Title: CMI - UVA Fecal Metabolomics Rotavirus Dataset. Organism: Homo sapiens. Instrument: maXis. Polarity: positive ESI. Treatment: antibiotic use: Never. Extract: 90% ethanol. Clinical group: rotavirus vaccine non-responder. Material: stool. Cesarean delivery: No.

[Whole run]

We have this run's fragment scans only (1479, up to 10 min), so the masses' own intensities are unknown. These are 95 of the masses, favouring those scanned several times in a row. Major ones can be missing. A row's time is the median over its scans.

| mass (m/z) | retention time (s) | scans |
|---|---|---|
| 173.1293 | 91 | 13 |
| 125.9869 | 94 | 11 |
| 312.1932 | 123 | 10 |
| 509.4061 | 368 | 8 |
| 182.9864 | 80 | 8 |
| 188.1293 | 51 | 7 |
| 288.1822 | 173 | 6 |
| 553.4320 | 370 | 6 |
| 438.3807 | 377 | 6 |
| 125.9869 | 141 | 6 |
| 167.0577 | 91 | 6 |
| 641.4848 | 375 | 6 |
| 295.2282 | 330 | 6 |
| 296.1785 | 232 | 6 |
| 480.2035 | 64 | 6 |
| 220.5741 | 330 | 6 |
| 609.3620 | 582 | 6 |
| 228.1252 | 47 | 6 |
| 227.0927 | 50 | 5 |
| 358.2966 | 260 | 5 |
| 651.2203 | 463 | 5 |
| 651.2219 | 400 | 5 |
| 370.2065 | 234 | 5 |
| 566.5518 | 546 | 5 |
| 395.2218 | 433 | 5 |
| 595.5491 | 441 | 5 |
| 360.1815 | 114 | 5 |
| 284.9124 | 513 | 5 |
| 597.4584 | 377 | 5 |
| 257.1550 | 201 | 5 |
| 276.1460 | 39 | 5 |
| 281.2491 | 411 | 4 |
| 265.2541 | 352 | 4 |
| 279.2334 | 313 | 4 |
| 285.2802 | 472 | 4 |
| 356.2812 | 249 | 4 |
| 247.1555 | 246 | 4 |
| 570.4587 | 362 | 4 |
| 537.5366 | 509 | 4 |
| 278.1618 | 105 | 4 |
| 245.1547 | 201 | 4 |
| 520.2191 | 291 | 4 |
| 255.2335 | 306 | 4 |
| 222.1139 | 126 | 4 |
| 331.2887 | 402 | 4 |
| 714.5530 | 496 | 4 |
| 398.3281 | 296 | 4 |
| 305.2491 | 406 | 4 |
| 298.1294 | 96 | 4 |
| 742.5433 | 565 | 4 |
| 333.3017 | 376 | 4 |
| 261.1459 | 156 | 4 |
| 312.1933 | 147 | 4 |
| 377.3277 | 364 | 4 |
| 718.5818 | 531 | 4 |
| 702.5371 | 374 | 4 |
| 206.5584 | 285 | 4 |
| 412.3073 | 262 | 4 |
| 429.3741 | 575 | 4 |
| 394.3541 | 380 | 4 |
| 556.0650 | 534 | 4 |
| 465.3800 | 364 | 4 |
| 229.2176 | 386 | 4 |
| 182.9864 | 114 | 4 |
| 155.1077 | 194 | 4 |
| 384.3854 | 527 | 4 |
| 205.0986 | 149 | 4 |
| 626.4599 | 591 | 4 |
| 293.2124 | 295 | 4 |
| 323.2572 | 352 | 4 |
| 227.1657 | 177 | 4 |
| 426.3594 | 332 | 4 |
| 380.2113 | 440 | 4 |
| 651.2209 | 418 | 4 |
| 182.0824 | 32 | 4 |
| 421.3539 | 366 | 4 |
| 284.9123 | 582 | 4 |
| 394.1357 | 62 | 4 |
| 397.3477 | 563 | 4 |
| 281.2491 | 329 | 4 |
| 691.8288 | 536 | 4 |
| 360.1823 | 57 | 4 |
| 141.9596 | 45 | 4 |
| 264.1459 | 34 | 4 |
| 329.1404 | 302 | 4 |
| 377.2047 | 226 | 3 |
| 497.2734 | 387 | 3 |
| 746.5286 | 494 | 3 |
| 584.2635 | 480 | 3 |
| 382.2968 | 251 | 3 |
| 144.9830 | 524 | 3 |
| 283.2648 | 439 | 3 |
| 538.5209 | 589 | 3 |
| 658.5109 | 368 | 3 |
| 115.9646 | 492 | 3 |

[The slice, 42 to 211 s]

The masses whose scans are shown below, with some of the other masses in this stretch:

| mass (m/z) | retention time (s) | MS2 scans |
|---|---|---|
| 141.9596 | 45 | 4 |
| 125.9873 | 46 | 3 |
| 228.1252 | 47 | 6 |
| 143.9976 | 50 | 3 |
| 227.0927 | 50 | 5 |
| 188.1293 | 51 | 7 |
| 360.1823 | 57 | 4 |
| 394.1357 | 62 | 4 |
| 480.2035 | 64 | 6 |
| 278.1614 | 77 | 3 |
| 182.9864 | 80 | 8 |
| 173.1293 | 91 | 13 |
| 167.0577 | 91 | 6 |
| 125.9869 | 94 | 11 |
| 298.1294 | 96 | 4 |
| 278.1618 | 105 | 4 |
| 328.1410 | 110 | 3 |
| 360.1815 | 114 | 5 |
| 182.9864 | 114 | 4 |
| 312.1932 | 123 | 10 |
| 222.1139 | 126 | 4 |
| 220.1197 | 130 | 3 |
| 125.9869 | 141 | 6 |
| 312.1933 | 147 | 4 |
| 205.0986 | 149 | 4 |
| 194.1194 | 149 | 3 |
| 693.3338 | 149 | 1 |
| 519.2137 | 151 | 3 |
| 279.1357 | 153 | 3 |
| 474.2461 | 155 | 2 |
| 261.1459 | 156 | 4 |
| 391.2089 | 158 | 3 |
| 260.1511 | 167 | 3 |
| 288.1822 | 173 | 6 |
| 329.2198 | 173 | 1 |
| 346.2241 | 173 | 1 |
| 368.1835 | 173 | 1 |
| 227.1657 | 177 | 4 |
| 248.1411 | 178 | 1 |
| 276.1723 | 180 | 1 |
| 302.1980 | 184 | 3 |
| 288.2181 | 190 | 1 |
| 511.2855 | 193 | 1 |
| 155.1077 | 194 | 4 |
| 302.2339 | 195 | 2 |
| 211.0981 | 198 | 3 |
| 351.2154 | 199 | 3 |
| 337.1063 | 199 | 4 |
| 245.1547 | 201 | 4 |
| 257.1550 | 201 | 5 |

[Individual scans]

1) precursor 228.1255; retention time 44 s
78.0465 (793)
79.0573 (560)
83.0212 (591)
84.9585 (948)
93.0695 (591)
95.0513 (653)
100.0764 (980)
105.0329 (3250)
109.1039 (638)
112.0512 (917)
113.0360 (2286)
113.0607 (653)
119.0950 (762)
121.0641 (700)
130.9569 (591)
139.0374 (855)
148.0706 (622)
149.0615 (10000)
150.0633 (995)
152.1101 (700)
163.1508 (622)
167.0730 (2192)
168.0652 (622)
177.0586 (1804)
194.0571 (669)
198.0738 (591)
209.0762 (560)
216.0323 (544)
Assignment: Best ion formula, uncertain: C11H18NO4+. This scan alone may not settle the call. Estimated probability 0.87.

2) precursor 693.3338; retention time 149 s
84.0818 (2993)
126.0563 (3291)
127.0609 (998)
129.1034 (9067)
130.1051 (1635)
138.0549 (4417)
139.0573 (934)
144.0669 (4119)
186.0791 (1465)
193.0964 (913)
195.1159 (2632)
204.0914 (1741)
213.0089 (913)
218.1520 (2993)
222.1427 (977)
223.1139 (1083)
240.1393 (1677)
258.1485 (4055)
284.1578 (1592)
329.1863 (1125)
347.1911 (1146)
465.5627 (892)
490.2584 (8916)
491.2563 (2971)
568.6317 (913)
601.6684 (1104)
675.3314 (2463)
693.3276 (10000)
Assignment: Fragments with one fitting formula: 144.0669 C6H10NO3+, 129.1034 C6H13N2O+, 126.0563 C6H8NO2+, 84.0818 C5H10N+.

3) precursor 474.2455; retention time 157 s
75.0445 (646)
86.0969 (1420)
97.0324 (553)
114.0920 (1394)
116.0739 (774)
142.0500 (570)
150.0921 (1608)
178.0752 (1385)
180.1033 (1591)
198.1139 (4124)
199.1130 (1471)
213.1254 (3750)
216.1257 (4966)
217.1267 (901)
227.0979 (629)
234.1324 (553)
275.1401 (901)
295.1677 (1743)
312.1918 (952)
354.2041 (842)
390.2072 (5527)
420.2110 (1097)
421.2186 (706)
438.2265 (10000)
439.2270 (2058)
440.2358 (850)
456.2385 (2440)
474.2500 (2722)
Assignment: Ion C21H36N3O9+, likely [M+H]+ of C21H35N3O9; structure open. Estimated probability 0.88.
Possible structures for C21H35N3O9 [M+H]+ (probability):
CC(C)C(NCC(=O)C(O)C(O)C(O)CO)C(=O)N1CCCC1C(=O)N1CCCC1C(=O)O (in silico), p=0.21
not listed, p=0.79

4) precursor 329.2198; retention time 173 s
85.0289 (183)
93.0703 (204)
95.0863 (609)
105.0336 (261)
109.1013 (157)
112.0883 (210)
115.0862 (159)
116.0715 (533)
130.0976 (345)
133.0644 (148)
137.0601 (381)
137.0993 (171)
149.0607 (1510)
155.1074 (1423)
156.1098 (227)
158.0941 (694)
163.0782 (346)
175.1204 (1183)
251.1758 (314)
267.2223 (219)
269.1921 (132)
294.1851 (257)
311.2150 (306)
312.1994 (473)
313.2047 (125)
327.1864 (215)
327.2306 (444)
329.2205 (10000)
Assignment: Ion C15H29N4O4+, likely [M+H]+ of C15H28N4O4; structure open. Estimated probability 0.97. Likely class: Carboxylic acids and derivatives.

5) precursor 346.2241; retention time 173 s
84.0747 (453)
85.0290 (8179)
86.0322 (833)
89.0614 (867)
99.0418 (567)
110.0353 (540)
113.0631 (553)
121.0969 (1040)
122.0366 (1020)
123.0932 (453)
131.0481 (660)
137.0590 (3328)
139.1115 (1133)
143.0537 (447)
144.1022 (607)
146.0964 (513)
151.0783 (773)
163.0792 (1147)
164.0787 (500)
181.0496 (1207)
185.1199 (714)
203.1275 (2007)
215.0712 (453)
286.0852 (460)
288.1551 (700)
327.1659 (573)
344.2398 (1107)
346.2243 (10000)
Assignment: Level 3: CAR 10:1;O2 | C17H31NO6 | [M+H]+.

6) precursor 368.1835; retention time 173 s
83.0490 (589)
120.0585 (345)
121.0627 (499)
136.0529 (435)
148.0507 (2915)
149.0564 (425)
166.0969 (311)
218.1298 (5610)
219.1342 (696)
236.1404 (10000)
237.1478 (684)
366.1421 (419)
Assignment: Fragments: 236.1404 C12H18N3O2+, 218.1298 C12H16N3O+, 148.0507 C7H6N3O+, 83.0490 C5H7O+. Ion C17H26N3O6+, likely [M+H]+ of C17H25N3O6; structure open. Estimated probability 0.93. Likely class: Pyrimidine nucleosides.
Possible structures for C17H25N3O6 [M+H]+ (probability):
CCCCCC(O)c1cnc2ccn(C3OC(CO)C(O)C3O)c(=O)n12 (in silico), p=0.15
not listed, p=0.85

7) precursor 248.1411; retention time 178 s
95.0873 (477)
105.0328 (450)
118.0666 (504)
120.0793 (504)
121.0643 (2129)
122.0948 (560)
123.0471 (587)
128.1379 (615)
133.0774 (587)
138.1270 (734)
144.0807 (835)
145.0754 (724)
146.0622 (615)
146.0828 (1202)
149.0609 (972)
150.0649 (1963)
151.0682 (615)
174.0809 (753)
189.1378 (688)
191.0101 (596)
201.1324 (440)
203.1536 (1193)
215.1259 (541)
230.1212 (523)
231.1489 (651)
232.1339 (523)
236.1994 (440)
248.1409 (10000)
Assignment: Fragments with one fitting formula: 144.0807 C10H10N+, 118.0666 C8H8N+.

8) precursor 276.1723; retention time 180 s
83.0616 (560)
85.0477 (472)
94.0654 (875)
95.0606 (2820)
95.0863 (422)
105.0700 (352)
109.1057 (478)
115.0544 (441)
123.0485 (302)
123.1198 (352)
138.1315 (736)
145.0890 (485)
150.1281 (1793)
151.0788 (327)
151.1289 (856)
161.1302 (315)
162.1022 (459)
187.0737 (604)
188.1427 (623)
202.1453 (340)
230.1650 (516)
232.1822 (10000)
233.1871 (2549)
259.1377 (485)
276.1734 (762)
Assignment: Peaks explained: 232.1822 C14H22N3+, 150.1281 C10H16N+, 95.0606 C5H7N2+. Composition C15H22N3O2+; not identified further. Estimated probability 0.95.
Possible structures for C15H21N3O2 [M+H]+ (probability):
CCCCCc1cccn1C(Cc1cnc[nH]1)C(=O)O (in silico), p=0.12
not listed, p=0.88

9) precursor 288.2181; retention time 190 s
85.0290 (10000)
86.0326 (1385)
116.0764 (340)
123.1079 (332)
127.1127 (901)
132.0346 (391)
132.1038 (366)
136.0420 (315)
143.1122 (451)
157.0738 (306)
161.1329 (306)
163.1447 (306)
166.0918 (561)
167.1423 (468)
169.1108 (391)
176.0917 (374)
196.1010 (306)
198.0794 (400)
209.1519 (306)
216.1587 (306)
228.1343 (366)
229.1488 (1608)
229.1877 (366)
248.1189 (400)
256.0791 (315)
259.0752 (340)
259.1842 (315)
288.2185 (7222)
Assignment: Composition C15H30NO4+; not identified further. Estimated probability 1.00. Likely class: Fatty Acyls.

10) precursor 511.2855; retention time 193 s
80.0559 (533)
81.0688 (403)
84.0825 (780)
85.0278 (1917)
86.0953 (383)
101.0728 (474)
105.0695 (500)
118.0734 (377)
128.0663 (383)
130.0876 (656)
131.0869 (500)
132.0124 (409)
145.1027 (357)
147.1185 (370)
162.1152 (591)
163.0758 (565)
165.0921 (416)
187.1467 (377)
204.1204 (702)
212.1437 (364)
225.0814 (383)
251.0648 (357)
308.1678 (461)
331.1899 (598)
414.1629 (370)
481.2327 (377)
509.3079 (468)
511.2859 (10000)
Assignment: Fragments with one fitting formula: 147.1185 C11H15+, 145.1027 C11H13+, 131.0869 C10H11+, 130.0876 C6H12NO2+.

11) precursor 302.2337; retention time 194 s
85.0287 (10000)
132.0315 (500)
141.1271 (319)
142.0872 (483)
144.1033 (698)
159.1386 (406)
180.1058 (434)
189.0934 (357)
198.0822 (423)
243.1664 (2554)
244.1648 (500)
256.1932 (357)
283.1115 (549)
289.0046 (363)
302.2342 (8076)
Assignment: Assigned ions: 144.1033 C7H14NO2+, 142.0872 C7H12NO2+, 85.0287 C4H5O2+. Composition C16H32NO4+; not identified further. Estimated probability 0.99. Likely class: Fatty Acyls.

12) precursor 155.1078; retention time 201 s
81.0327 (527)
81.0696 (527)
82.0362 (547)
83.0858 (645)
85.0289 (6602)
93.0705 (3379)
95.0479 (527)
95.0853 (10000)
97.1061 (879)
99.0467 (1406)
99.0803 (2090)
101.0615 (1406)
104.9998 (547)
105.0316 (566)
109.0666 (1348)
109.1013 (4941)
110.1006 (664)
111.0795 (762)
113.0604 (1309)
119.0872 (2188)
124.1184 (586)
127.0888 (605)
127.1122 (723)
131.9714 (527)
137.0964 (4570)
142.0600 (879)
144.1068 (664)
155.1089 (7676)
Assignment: Mass differences fit H2O to 137.0964, 2 H2O to 119.0872, CH2O2 to 109.1013, C2H4O2 to 95.0853. Fragments: 109.1013 C8H13+, 95.0853 C7H11+, 85.0289 C4H5O2+. Ion C9H15O2+, likely [M+H]+ of C9H14O2; structure open. Estimated probability 0.90.
Possible structures for C9H14O2 [M+H]+ (probability):
5-pent-1-enyloxolan-2-one, CCCC=CC1CCC(=O)O1, p=0.14
5-(3-methylbut-1-enyl)oxolan-2-one, CC(C)C=CC1CCC(=O)O1, p=0.04
not listed, p=0.82

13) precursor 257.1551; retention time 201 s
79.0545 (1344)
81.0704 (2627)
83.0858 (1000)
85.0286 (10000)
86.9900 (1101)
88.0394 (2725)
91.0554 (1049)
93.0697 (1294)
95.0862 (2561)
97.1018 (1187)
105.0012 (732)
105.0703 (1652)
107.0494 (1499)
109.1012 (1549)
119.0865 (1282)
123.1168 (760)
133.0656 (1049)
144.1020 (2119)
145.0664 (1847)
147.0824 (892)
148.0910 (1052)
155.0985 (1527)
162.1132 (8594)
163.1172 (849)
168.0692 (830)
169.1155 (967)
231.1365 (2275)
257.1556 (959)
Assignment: Best ion formula, uncertain: C17H21O2+. This scan alone may not settle the call. Estimated probability 0.90.

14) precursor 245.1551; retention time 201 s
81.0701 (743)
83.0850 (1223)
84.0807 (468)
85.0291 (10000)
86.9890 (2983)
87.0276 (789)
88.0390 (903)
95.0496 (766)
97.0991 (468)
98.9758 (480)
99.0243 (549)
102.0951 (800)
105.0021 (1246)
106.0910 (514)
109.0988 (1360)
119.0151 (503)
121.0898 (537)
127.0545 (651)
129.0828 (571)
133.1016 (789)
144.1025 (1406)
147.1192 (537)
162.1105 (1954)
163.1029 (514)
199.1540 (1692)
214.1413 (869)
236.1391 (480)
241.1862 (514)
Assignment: Assigned product ions: 133.1016 C10H13+, 95.0496 C6H7O+, 85.0291 C4H5O2+, 81.0701 C6H9+. Best ion formula, uncertain: C16H21O2+.

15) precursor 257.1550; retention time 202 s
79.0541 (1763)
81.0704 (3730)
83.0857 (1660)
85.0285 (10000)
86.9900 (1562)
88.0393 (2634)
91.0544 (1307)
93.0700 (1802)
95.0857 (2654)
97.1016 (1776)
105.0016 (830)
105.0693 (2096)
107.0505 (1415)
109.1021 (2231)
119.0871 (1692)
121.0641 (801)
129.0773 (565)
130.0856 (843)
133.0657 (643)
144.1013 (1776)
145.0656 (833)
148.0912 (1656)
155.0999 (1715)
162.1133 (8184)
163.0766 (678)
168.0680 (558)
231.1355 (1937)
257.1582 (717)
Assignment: Best ion formula, uncertain: C17H21O2+. This scan alone may not settle the call. Estimated probability 0.90.

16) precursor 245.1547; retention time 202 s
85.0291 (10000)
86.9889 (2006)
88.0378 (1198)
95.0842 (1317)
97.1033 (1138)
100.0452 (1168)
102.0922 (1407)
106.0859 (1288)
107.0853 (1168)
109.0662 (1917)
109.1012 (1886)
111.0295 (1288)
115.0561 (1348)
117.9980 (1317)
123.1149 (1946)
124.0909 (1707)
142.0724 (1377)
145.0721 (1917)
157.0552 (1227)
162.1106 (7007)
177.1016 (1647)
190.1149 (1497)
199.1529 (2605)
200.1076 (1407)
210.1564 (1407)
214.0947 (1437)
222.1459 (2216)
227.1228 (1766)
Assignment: Fragment formulas: 109.1012 C8H13+, 109.0662 C7H9O+, 107.0853 C8H11+, 85.0291 C4H5O2+. Best ion formula, uncertain: C16H21O2+. Some main peaks are unassigned, so the spectrum may be mixed.

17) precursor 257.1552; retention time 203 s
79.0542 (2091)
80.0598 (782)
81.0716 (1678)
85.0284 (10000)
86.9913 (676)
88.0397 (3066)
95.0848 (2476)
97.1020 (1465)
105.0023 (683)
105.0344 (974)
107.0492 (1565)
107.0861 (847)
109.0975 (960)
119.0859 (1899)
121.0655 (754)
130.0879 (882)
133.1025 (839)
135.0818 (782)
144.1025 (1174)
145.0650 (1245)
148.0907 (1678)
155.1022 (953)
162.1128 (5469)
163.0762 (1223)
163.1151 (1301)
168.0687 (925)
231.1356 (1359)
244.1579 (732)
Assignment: Best ion formula, uncertain: C17H21O2+. This scan alone may not settle the call. Estimated probability 0.90.

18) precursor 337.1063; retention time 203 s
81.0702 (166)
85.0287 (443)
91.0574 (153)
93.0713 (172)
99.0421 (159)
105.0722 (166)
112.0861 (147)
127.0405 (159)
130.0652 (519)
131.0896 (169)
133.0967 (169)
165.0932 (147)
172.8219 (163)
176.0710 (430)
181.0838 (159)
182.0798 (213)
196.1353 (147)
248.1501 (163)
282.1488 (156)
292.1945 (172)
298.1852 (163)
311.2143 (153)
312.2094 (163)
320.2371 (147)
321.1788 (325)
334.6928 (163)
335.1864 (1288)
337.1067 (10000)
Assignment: Composition C18H18NaO5+; not identified further. This ion alone may not settle the call.

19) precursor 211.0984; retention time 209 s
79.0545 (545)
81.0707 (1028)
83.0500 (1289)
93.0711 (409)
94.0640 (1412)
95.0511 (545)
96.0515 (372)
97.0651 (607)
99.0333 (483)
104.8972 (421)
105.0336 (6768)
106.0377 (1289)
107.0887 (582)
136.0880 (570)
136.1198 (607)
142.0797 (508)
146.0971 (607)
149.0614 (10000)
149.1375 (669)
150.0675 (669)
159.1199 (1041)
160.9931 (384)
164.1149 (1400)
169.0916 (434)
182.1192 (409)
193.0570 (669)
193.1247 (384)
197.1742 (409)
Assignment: Best ion formula, uncertain: C11H15O4+. This scan alone may not settle the call. Estimated probability 0.89.
Possible structures for C11H14O4 [M+H]+ (probability):
2-(2-Hydroxyethoxy)ethyl benzoate, O=C(OCCOCCO)c1ccccc1, p=0.31
not listed, p=0.69

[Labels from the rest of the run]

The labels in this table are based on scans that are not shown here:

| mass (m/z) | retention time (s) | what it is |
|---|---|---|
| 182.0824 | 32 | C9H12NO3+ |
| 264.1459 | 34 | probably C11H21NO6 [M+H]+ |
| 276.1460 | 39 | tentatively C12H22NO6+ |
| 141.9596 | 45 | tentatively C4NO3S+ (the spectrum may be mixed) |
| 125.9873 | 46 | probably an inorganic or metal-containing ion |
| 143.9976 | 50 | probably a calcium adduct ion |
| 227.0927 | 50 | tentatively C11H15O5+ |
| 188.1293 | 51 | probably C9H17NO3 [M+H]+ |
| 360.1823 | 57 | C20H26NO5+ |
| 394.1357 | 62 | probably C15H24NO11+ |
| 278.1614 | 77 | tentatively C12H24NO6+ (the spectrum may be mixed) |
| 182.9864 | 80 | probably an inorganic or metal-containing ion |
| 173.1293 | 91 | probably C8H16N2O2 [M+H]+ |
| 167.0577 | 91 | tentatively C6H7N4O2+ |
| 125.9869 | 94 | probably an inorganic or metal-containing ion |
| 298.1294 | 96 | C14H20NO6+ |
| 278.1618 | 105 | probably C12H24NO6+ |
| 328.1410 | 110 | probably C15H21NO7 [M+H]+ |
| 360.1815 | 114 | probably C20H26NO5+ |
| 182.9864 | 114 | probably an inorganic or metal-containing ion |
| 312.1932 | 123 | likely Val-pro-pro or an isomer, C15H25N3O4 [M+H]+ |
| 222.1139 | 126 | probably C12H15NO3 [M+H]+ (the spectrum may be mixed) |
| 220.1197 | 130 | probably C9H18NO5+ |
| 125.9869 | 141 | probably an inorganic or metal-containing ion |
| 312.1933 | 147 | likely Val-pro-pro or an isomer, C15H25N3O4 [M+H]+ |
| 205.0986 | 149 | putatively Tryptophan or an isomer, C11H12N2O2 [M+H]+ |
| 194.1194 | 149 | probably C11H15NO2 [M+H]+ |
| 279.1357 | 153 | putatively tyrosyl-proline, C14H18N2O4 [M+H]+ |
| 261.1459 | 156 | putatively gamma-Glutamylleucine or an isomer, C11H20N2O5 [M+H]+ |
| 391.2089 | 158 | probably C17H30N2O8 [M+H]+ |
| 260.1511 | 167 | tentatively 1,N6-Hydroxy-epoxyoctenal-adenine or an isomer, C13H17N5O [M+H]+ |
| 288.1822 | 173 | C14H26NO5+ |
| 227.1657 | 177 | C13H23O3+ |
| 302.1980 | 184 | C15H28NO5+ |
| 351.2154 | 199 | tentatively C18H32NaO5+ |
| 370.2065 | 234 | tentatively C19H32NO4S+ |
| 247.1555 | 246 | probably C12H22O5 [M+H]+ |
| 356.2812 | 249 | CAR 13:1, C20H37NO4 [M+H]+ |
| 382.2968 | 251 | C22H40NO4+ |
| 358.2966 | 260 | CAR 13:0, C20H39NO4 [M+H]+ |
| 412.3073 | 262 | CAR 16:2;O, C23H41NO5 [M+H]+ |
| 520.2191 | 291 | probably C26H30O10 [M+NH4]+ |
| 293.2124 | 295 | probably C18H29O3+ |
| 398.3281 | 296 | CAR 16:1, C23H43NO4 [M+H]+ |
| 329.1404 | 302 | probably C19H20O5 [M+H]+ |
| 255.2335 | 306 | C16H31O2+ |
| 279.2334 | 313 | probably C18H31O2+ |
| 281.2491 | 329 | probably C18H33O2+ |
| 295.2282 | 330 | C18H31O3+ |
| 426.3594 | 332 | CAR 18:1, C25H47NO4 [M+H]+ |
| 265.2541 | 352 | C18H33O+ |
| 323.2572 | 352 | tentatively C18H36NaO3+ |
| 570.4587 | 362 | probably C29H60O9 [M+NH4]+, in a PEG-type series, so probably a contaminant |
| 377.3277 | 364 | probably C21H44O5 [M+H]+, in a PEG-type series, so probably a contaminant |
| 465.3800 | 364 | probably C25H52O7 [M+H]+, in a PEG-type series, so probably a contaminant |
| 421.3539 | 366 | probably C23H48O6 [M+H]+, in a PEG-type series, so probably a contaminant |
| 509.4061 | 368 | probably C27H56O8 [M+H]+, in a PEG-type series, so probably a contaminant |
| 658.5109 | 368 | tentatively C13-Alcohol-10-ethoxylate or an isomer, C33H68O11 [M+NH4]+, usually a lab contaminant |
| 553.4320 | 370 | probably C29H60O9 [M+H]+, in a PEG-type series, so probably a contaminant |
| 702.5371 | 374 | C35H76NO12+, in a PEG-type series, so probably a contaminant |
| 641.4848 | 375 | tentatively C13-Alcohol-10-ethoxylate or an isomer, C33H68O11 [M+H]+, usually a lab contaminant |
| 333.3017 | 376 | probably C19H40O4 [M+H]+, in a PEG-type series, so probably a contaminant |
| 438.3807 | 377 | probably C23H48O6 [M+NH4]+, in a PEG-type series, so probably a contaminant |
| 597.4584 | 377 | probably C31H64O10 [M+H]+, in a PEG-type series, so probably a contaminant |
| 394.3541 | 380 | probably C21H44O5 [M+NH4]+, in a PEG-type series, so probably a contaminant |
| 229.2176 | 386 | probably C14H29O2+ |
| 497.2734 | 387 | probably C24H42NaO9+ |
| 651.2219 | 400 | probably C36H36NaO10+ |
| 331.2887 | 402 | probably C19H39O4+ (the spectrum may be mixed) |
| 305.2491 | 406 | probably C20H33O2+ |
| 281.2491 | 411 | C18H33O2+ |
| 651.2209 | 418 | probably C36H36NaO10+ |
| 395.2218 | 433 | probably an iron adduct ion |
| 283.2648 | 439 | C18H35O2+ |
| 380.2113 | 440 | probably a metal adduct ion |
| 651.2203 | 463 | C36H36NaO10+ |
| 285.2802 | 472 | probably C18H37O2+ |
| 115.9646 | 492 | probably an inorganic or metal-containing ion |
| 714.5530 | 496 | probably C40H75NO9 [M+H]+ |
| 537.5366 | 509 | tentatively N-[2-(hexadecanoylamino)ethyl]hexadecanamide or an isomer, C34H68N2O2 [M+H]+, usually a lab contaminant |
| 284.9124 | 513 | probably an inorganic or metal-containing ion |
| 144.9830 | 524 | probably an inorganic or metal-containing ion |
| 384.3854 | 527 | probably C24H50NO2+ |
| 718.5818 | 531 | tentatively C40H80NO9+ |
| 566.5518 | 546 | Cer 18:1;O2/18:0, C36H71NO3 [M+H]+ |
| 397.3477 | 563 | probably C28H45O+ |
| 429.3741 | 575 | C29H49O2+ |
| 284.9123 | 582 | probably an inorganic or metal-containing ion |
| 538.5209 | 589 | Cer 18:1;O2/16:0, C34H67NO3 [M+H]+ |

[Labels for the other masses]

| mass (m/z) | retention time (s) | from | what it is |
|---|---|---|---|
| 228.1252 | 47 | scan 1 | tentatively C11H18NO4+ |
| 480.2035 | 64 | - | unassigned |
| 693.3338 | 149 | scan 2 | unassigned |
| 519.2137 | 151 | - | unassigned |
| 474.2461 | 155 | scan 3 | probably C21H35N3O9 [M+H]+ |
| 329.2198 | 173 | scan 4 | probably C15H28N4O4 [M+H]+ |
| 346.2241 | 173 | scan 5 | CAR 10:1;O2, C17H31NO6 [M+H]+ |
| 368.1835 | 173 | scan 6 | probably C17H25N3O6 [M+H]+ |
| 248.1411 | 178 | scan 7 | unassigned |
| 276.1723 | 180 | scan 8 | C15H22N3O2+ |
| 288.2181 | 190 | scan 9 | C15H30NO4+ |
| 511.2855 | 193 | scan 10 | unassigned |
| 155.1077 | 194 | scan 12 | probably C9H14O2 [M+H]+ |
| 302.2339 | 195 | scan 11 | C16H32NO4+ |
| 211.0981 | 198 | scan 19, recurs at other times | tentatively C11H15O4+ (perhaps background, or a peak's tail) |
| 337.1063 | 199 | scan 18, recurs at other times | probably C18H18NaO5+ (perhaps background, or a peak's tail) |
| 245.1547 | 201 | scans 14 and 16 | tentatively C16H21O2+ |
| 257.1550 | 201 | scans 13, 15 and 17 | tentatively C17H21O2+ |
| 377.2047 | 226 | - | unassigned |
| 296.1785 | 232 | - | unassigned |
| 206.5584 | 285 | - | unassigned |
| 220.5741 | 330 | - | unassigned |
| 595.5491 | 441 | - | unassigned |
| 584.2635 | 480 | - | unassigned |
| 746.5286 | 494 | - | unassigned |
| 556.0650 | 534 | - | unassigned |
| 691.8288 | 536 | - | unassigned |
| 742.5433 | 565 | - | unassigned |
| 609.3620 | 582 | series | likely an ethoxylated polymer, in a series 44.026 Da apart in neutral mass |
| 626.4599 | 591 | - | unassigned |